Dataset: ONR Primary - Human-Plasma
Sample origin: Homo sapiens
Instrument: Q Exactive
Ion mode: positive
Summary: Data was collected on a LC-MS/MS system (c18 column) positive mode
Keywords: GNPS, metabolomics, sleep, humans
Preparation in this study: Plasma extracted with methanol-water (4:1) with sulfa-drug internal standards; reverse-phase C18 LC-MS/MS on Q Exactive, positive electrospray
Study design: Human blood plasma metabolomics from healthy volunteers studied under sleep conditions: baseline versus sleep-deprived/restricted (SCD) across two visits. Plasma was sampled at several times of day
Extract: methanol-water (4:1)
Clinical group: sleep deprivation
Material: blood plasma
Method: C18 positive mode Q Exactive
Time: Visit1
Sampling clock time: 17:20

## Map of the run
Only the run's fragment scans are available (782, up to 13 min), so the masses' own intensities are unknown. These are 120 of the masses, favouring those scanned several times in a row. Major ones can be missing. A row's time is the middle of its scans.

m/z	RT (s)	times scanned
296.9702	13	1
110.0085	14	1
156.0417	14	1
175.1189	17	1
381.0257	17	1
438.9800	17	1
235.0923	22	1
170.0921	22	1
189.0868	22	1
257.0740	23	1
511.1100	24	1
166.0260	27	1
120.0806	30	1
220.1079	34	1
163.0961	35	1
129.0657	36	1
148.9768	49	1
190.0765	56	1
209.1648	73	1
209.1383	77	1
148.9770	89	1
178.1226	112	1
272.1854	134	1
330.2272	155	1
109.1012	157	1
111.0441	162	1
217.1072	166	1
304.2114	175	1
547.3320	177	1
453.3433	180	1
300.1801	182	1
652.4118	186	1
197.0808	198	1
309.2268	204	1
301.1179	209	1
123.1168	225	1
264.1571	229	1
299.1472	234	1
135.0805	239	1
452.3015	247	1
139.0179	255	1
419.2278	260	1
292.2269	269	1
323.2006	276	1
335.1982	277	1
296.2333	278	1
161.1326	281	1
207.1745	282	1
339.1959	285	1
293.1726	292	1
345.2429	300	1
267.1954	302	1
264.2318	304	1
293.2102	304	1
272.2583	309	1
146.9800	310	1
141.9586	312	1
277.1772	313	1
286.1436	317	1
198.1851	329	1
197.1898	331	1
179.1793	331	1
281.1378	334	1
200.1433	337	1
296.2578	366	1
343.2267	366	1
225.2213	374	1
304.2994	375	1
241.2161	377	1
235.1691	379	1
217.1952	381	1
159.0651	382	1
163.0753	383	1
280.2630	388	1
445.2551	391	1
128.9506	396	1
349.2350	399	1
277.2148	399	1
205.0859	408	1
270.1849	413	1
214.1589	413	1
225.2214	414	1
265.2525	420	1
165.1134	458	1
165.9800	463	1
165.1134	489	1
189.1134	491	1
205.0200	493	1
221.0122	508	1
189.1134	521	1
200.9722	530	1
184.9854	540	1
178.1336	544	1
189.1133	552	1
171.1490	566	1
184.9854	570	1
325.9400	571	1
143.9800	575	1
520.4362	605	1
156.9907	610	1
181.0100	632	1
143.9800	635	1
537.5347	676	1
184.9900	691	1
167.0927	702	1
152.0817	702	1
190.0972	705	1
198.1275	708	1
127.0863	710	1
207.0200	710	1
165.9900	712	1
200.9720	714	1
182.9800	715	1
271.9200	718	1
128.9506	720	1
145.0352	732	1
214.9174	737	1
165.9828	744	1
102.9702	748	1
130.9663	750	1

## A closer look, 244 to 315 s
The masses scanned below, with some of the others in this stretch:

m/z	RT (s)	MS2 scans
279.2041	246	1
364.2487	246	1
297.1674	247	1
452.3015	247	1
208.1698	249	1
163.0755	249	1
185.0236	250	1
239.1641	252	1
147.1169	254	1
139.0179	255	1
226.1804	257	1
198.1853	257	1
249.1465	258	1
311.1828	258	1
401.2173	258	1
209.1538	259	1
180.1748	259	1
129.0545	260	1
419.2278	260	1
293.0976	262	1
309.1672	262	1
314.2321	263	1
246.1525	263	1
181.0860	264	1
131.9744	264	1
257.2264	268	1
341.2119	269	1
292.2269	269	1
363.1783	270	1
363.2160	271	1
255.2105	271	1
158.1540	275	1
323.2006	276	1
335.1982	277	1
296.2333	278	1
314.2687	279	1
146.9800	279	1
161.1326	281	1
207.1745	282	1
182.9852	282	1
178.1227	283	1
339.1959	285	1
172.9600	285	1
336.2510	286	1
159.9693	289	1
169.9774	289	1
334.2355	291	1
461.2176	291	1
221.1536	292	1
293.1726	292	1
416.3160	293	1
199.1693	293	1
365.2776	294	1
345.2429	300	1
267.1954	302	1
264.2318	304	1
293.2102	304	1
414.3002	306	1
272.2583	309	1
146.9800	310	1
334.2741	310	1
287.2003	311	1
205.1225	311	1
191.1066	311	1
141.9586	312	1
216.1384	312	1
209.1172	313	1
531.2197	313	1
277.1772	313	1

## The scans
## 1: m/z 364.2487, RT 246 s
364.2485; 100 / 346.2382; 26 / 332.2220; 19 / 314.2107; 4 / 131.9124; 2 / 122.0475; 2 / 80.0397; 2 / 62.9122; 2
Likely formula C21H33NO4 ([M+H]+, ion C21H34NO4+).
Chance of each structure for C21H33NO4 [M+H]+: CCN1CC2CCC(OC)C34C2CC(C13)C1(O)CC(O)C2CC4C1C2O (in silico): 0.06; COC1CC2(O)C3CC4C5(C)CCC(O)C4(C4CC1C(O)C42)C3N(C)C5 (in silico): 0.05; other: 0.89
Peak formulas, by exact mass: 364.2485 = precursor; 346.2382 = C21H32NO3+; 332.2220 = C20H30NO3+; 314.2107 = C20H28NO2+

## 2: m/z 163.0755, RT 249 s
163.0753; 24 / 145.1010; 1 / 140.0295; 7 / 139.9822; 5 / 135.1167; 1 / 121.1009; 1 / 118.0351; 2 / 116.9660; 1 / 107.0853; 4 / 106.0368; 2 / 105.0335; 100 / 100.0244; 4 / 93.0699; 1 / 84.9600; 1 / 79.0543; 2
Composition C10H11O2+; not identified further.
Chance of each structure: 3-hydroxypropyl benzoate, O=C(OCCCO)c1ccccc1 as [M+H-H2O]+: 0.05; Benzoylacetone, CC(=O)CC(=O)c1ccccc1 as [M+H]+: 0.05; Allyl benzoate, C=CCOC(=O)c1ccccc1 as [M+H]+: 0.04; other: 0.86
Peak formulas, by exact mass: 163.0753 = precursor; 105.0335 = C7H5O+

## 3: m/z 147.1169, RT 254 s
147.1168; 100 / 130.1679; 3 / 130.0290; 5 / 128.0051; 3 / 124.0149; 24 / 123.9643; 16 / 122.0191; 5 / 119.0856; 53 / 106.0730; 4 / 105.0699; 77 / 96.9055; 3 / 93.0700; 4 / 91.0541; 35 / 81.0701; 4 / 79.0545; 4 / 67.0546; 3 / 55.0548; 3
Composition C11H15+; not identified further.
Peak formulas, by exact mass: 147.1168 = precursor; 119.0856 = C9H11+; 105.0699 = C8H9+; 93.0700 = C7H9+; 91.0541 = C7H7+; 81.0701 = C6H9+; 79.0545 = C6H7+

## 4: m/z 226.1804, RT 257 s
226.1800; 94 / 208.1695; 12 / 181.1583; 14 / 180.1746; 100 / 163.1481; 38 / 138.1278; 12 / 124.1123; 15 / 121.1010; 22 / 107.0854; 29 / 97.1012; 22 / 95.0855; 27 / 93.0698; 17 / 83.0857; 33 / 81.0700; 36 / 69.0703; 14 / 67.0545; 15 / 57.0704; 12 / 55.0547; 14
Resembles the [M+H-H2O]+ spectrum of FA 13:1;O2 (m/z 227.1642); the precursor differs by +HN -O. Ion formula C13H24NO2+. Probably O replaced by NH (such as acid to amide); the site is not known. Treat the relationship as a lead only.
Peak formulas, by exact mass: 226.1800 = precursor; 181.1583 = C12H21O+; 180.1746 = C12H22N+; 163.1481 = C12H19+; 138.1278 = C9H16N+; 124.1123 = C8H14N+; 121.1010 = C9H13+; 107.0854 = C8H11+; 97.1012 = C7H13+; 95.0855 = C7H11+; 93.0698 = C7H9+; 83.0857 = C6H11+; 81.0700 = C6H9+; 69.0703 = C5H9+; 67.0545 = C5H7+; 57.0704 = C4H9+; 55.0547 = C4H7+

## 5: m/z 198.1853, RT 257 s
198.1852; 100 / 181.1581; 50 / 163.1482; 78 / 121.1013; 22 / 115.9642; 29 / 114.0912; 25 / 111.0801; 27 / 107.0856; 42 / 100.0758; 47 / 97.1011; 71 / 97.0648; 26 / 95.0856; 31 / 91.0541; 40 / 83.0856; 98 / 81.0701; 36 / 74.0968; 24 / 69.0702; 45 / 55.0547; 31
Composition C12H24NO+; not identified further.
Chance of each structure for C12H25NO2 [M+H-H2O]+: 3-hydroxydodecanamide, CCCCCCCCCC(O)CC(N)=O: 0.07; CCCCCCC(O)CCCCC(N)=O (in silico): 0.03; other: 0.90
Peak formulas, by exact mass: 198.1852 = precursor; 181.1581 = C12H21O+; 163.1482 = C12H19+; 121.1013 = C9H13+; 114.0912 = C6H12NO+; 111.0801 = C7H11O+; 107.0856 = C8H11+; 100.0758 = C5H10NO+; 97.1011 = C7H13+; 97.0648 = C6H9O+; 95.0856 = C7H11+; 91.0541 = C7H7+; 83.0856 = C6H11+; 81.0701 = C6H9+; 74.0968 = C4H12N+; 69.0702 = C5H9+; 55.0547 = C4H7+

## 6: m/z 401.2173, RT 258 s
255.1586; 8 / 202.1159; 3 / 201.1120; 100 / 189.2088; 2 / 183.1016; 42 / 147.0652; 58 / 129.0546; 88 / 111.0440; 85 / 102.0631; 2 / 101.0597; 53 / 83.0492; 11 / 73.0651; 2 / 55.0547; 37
Composition C20H33O8+; not identified further. Class: Carboxylic acids and derivatives.
Peak formulas, by exact mass: 255.1586 = C14H23O4+; 201.1120 = C10H17O4+; 183.1016 = C10H15O3+; 147.0652 = C6H11O4+; 129.0546 = C6H9O3+; 111.0440 = C6H7O2+; 101.0597 = C5H9O2+; 83.0492 = C5H7O+; 55.0547 = C4H7+

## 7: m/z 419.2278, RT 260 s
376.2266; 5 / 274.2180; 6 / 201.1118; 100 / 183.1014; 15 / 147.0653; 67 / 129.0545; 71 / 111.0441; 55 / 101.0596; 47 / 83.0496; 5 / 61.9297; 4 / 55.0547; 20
Level 3: C20H34O9 | [M+H]+ | (AA-BD)2 linear or isomer | C(=O)(CCCCC(=O)OCCCCOC(=O)CCCCC(=O)O)OCCCCO.
Peak formulas, by exact mass: 201.1118 = C10H17O4+; 183.1014 = C10H15O3+; 147.0653 = C6H11O4+; 129.0545 = C6H9O3+; 111.0441 = C6H7O2+; 101.0596 = C5H9O2+; 83.0496 = C5H7O+; 55.0547 = C4H7+

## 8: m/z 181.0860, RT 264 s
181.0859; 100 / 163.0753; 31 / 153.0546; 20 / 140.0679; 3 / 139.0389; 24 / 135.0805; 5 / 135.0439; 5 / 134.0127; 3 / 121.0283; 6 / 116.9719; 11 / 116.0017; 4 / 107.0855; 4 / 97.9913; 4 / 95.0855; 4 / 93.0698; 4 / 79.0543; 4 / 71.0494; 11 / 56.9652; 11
Likely formula C10H12O3 ([M+H]+, ion C10H13O3+).
Chance of each structure for C10H12O3 [M+H]+: 1-(2,4-Dihydroxyphenyl)-1-butanone, CCCC(=O)c1ccc(O)cc1O: 0.07; 4-hydroxy-6-[(E)-pent-1-enyl]pyran-2-one, CCCC=Cc1cc(O)cc(=O)o1: 0.05; other: 0.88
Peak formulas, by exact mass: 181.0859 = precursor; 163.0753 = C10H11O2+; 153.0546 = C8H9O3+; 139.0389 = C7H7O3+; 135.0805 = C9H11O+; 135.0439 = C8H7O2+; 121.0283 = C7H5O2+; 107.0855 = C8H11+; 95.0855 = C7H11+; 93.0698 = C7H9+; 79.0543 = C6H7+; 71.0494 = C4H7O+

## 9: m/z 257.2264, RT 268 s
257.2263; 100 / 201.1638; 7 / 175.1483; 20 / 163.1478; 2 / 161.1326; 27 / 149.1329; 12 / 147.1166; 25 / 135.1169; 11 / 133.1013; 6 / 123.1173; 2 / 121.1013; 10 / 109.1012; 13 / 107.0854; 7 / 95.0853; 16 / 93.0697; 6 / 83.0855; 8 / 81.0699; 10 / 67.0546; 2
Composition C19H29+; not identified further. Class: Steroids and steroid derivatives.
Chance of each structure: Androstane-3,17-diol, CC12CCC3C(CCC4CC(O)CCC43C)C1CCC2O as [M+H-2H2O]+: 0.17; CC12CCCC1C1CC=C3CC(O)CCC3(C)C1CC2 as [M+H-H2O]+: 0.09; CC12CCCC=C1CCC1C2CCC2(C)C(O)CCC12 as [M+H-H2O]+: 0.09; other: 0.65
Peak formulas, by exact mass: 257.2263 = precursor; 201.1638 = C15H21+; 175.1483 = C13H19+; 163.1478 = C12H19+; 161.1326 = C12H17+; 149.1329 = C11H17+; 147.1166 = C11H15+; 135.1169 = C10H15+; 133.1013 = C10H13+; 123.1173 = C9H15+; 121.1013 = C9H13+; 109.1012 = C8H13+; 107.0854 = C8H11+; 95.0853 = C7H11+; 93.0697 = C7H9+; 83.0855 = C6H11+; 81.0699 = C6H9+; 67.0546 = C5H7+

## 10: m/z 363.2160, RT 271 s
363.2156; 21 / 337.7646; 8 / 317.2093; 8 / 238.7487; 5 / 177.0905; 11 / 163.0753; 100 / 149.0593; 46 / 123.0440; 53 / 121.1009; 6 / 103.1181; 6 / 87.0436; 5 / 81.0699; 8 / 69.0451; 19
Composition C21H31O5+; not identified further.
Peak formulas, by exact mass: 363.2156 = precursor; 177.0905 = C11H13O2+; 163.0753 = C10H11O2+; 149.0593 = C9H9O2+; 123.0440 = C7H7O2+; 121.1009 = C9H13+; 87.0436 = C4H7O2+; 81.0699 = C6H9+

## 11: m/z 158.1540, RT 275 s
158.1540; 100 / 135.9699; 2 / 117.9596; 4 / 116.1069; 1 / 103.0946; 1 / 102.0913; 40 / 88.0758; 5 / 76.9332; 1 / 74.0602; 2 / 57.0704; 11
Likely formula C9H19NO ([M+H]+, ion C9H20NO+).
Peak formulas, by exact mass: 158.1540 = precursor; 102.0913 = C5H12NO+; 88.0758 = C4H10NO+; 74.0602 = C3H8NO+; 57.0704 = C4H9+

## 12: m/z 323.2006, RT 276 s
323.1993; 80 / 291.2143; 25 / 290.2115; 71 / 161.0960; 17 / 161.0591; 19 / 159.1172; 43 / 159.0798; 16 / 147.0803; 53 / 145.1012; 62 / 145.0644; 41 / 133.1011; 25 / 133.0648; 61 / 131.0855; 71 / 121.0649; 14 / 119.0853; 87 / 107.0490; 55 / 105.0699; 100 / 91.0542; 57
Composition C22H27O2+; not identified further.
Peak formulas, by exact mass: 323.1993 = precursor; 161.0960 = C11H13O+; 161.0591 = C10H9O2+; 159.1172 = C12H15+; 159.0798 = C11H11O+; 147.0803 = C10H11O+; 145.1012 = C11H13+; 145.0644 = C10H9O+; 133.1011 = C10H13+; 133.0648 = C9H9O+; 131.0855 = C10H11+; 121.0649 = C8H9O+; 119.0853 = C9H11+; 107.0490 = C7H7O+; 105.0699 = C8H9+; 91.0542 = C7H7+

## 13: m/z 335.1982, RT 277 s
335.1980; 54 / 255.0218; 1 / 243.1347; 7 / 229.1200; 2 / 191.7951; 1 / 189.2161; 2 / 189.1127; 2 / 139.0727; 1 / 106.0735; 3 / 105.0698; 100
Likely formula C19H22N6 ([M+H]+, ion C19H23N6+).
Chance of each structure for C19H22N6 [M+H]+: 2-N,4-N-bis(2-phenylethyl)-1,3,5-triazine-2,4,6-triamine, Nc1nc(NCCc2ccccc2)nc(NCCc2ccccc2)n1: 0.05; Cc1ccccc1CNc1nc(N)nc(NCc2ccccc2C)n1 (in silico): 0.05; Cc1ccc(CNc2nc(N)nc(NCc3ccc(C)cc3)n2)cc1 (in silico): 0.03; other: 0.87
Peak formulas, by exact mass: 335.1980 = precursor; 243.1347 = C12H15N6+; 105.0698 = C8H9+

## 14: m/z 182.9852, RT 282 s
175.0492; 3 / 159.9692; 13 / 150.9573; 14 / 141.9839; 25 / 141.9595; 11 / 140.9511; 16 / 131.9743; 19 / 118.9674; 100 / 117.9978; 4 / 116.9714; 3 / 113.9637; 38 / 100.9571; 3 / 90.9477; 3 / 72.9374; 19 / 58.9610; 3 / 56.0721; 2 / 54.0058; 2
Reads as inorganic or metal-containing ion.

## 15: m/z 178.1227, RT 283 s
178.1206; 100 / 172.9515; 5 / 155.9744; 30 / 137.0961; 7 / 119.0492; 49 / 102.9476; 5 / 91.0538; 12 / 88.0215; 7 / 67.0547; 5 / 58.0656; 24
Mass differences fit C3H9N to 119.0492. Small ions: 137.0961 C9H13O+, 91.0538 C7H7+, 67.0547 C5H7+, 58.0656 C3H8N+. Often a marker: 91.0538 (benzyl or tropylium); isomers are possible.

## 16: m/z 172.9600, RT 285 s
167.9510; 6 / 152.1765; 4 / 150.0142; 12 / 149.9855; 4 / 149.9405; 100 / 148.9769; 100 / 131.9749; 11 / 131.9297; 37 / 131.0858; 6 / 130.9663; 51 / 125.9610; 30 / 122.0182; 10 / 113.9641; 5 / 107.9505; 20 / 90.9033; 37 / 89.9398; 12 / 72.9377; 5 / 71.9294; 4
Reads as inorganic or metal-containing ion.

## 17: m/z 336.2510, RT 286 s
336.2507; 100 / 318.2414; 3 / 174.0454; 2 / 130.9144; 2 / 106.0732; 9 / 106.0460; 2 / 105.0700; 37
Ion formula probably C18H35NNaO3+. This ion alone may not settle the call.
Peak formulas, by exact mass: 336.2507 = precursor; 105.0700 = C8H9+

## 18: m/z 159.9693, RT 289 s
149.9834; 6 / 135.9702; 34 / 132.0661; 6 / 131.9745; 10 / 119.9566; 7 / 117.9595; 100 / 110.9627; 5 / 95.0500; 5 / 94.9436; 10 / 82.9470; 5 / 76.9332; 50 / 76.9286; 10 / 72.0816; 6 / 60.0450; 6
Reads as inorganic or metal-containing ion.

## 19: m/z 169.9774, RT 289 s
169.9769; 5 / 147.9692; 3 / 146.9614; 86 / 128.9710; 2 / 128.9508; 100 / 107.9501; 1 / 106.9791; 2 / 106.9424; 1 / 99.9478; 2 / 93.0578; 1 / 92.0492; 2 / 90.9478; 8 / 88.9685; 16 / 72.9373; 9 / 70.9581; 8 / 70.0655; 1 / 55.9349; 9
Reads as inorganic or metal-containing ion.

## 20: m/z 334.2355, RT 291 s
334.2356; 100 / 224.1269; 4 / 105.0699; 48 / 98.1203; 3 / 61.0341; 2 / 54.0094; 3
Ion formula probably C18H33NNaO3+. This ion alone may not settle the call.
Peak formulas, by exact mass: 334.2356 = precursor; 105.0699 = C8H9+

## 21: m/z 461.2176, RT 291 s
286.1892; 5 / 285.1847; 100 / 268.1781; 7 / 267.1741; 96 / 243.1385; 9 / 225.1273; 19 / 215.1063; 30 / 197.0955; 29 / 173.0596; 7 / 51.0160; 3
Likely formula C25H32O8 ([M+H]+, ion C25H33O8+).
Peak formulas, by exact mass: 285.1847 = C19H25O2+; 267.1741 = C19H23O+; 243.1385 = C16H19O2+; 225.1273 = C16H17O+; 215.1063 = C14H15O2+; 197.0955 = C14H13O+; 173.0596 = C11H9O2+

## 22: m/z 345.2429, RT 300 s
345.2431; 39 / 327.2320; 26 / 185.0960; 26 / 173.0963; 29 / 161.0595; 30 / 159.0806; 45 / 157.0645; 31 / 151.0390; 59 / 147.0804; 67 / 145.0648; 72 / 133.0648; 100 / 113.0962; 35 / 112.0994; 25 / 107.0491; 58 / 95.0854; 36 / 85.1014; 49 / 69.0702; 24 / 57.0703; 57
Composition C22H33O3+; not identified further.
Peak formulas, by exact mass: 345.2431 = precursor; 327.2320 = C22H31O2+; 185.0960 = C13H13O+; 173.0963 = C12H13O+; 161.0595 = C10H9O2+; 159.0806 = C11H11O+; 157.0645 = C11H9O+; 151.0390 = C8H7O3+; 147.0804 = C10H11O+; 145.0648 = C10H9O+; 133.0648 = C9H9O+; 113.0962 = C7H13O+; 107.0491 = C7H7O+; 95.0854 = C7H11+; 85.1014 = C6H13+; 69.0702 = C5H9+; 57.0703 = C4H9+

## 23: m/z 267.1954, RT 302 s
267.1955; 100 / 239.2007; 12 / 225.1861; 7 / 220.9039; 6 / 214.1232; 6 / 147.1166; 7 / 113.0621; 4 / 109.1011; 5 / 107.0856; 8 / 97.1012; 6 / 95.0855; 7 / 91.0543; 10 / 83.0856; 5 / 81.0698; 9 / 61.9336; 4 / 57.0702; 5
Composition C16H27O3+; not identified further.
Chance of each structure for C16H26O3 [M+H]+: Juvabione, COC(=O)C1=CCC(C(C)CC(=O)CC(C)C)CC1: 0.29; COC(=O)C1=CC2C(CC1)C(C)CCC2(O)C(C)C: 0.05; other: 0.66
Peak formulas, by exact mass: 267.1955 = precursor; 239.2007 = C15H27O2+; 147.1166 = C11H15+; 109.1011 = C8H13+; 107.0856 = C8H11+; 97.1012 = C7H13+; 95.0855 = C7H11+; 91.0543 = C7H7+; 83.0856 = C6H11+; 81.0698 = C6H9+; 57.0702 = C4H9+

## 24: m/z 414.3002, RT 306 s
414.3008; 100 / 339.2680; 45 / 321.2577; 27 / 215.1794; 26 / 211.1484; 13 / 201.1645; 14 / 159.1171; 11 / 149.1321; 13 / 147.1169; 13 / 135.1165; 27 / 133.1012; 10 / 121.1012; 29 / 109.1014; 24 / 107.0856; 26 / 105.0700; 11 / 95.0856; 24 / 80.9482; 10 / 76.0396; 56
Neutral formula C26H43NO5 ([M+H-2H2O]+); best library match Glycoursodeoxycholic acid, SMILES CC(CCC(=O)NCC(=O)O)C1CCC2C3C(O)CC4CC(O)CCC4(C)C3CCC12C. Ambiguous: glycodeoxycholic acid (CC(CCC(=O)NCC(=O)O)C1CCC2C3CCC4CC(O)CCC4(C)C3CC(O)C12C) fits too.
Peak formulas, by exact mass: 414.3008 = precursor; 339.2680 = C24H35O+; 321.2577 = C24H33+; 215.1794 = C16H23+; 211.1484 = C16H19+; 201.1645 = C15H21+; 159.1171 = C12H15+; 149.1321 = C11H17+; 147.1169 = C11H15+; 135.1165 = C10H15+; 133.1012 = C10H13+; 121.1012 = C9H13+; 109.1014 = C8H13+; 107.0856 = C8H11+; 105.0700 = C8H9+; 95.0856 = C7H11+; 76.0396 = C2H6NO2+

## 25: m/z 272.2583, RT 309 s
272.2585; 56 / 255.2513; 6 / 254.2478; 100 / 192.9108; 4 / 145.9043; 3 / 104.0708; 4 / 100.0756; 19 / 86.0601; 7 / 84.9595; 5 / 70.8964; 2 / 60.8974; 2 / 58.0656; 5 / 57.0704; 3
Likely formula C16H33NO2 ([M+H]+, ion C16H34NO2+).
Chance of each structure for C16H33NO2 [M+H]+: CCCCCCCCCCCCN1CCOC(O)C1 (in silico): 0.11; other: 0.89
Peak formulas, by exact mass: 272.2585 = precursor; 254.2478 = C16H32NO+; 104.0708 = C4H10NO2+; 100.0756 = C5H10NO+; 86.0601 = C4H8NO+; 58.0656 = C3H8N+

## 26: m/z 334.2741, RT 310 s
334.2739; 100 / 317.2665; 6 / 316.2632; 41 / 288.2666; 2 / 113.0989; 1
Composition C21H36NO2+; not identified further.
Peak formulas, by exact mass: 334.2739 = precursor; 316.2632 = C21H34NO+

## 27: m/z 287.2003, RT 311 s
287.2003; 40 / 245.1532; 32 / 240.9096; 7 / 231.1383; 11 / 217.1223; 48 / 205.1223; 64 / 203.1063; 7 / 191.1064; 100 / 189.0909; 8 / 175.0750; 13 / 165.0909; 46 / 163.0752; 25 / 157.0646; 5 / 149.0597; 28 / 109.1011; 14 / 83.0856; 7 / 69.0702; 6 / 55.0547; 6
Composition C19H27O2+; not identified further.
Peak formulas, by exact mass: 287.2003 = precursor; 245.1532 = C16H21O2+; 231.1383 = C15H19O2+; 217.1223 = C14H17O2+; 205.1223 = C13H17O2+; 203.1063 = C13H15O2+; 191.1064 = C12H15O2+; 189.0909 = C12H13O2+; 175.0750 = C11H11O2+; 165.0909 = C10H13O2+; 163.0752 = C10H11O2+; 157.0646 = C11H9O+; 149.0597 = C9H9O2+; 109.1011 = C8H13+; 83.0856 = C6H11+; 69.0702 = C5H9+; 55.0547 = C4H7+

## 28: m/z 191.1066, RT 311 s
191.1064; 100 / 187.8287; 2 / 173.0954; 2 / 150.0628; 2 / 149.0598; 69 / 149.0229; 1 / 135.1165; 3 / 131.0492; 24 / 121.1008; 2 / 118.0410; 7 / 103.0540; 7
Composition C12H15O2+; not identified further.
Peak formulas, by exact mass: 191.1064 = precursor; 149.0598 = C9H9O2+; 131.0492 = C9H7O+; 103.0540 = C8H7+

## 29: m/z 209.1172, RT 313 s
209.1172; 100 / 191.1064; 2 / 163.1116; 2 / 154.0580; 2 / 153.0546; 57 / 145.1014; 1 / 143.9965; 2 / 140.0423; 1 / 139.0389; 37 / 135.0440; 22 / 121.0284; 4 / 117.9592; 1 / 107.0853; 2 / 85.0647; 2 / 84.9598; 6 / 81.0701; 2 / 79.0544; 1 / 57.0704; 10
Composition C12H17O3+; not identified further.
Peak formulas, by exact mass: 209.1172 = precursor; 163.1116 = C11H15O+; 153.0546 = C8H9O3+; 139.0389 = C7H7O3+; 135.0440 = C8H7O2+; 121.0284 = C7H5O2+; 57.0704 = C4H9+

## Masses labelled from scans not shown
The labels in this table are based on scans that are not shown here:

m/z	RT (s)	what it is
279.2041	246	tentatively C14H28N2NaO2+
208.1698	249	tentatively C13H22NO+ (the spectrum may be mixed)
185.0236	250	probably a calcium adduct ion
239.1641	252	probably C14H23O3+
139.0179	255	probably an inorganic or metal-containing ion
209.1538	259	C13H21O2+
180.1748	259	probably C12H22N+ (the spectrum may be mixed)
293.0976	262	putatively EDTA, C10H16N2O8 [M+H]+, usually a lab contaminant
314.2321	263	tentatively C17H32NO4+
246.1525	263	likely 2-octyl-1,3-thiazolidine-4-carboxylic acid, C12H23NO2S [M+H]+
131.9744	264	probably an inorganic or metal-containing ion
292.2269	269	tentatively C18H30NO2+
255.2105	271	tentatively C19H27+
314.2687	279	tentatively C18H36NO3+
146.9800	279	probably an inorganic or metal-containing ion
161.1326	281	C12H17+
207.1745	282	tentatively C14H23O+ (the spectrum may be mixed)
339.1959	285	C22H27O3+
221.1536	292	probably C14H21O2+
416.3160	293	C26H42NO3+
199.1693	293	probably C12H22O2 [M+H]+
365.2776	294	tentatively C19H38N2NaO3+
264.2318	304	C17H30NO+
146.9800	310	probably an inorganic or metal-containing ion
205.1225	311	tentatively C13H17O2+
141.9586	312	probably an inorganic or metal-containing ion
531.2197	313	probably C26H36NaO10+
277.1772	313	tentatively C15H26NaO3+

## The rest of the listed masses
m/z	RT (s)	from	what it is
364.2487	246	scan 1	probably C21H33NO4 [M+H]+
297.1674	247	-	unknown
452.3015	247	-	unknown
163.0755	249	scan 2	C10H11O2+
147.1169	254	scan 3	C11H15+
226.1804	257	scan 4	C13H24NO2+
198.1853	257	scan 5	C12H24NO+
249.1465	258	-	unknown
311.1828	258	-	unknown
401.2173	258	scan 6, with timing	probably [M+H-H2O]+ of the molecule that gives 419.2278 (tentatively (AA-BD)2 linear or an isomer), usually a lab contaminant
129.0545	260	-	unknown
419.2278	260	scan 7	tentatively (AA-BD)2 linear or an isomer, C20H34O9 [M+H]+, usually a lab contaminant
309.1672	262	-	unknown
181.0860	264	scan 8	probably C10H12O3 [M+H]+
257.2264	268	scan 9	C19H29+
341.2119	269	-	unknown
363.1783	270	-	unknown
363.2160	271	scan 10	C21H31O5+
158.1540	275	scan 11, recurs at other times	probably C9H19NO [M+H]+ (perhaps background, or a peak's tail)
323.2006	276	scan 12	C22H27O2+
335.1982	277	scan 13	probably C19H22N6 [M+H]+
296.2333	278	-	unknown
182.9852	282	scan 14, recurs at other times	probably an inorganic or metal-containing ion (perhaps background, or a peak's tail)
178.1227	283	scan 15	unknown
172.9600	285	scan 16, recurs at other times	probably an inorganic or metal-containing ion (perhaps background, or a peak's tail)
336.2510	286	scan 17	tentatively C18H35NNaO3+
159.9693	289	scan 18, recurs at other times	probably an inorganic or metal-containing ion (perhaps background, or a peak's tail)
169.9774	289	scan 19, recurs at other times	probably an inorganic or metal-containing ion (perhaps background, or a peak's tail)
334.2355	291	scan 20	tentatively C18H33NNaO3+
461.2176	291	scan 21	probably C25H32O8 [M+H]+
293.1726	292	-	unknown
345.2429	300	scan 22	C22H33O3+
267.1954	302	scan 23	C16H27O3+
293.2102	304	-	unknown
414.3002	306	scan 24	putatively Glycoursodeoxycholic acid or an isomer, C26H43NO5 [M+H-2H2O]+
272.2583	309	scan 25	probably C16H33NO2 [M+H]+
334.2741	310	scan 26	C21H36NO2+
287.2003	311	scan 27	C19H27O2+
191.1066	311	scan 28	C12H15O2+
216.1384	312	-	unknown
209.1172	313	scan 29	C12H17O3+

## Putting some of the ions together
- At 260 s, 2 masses probably come from one molecule, tentatively (AA-BD)2 linear or an isomer (C20H34O9), usually a lab contaminant: 419.2278 [M+H]+ and 401.2173 [M+H-H2O]+.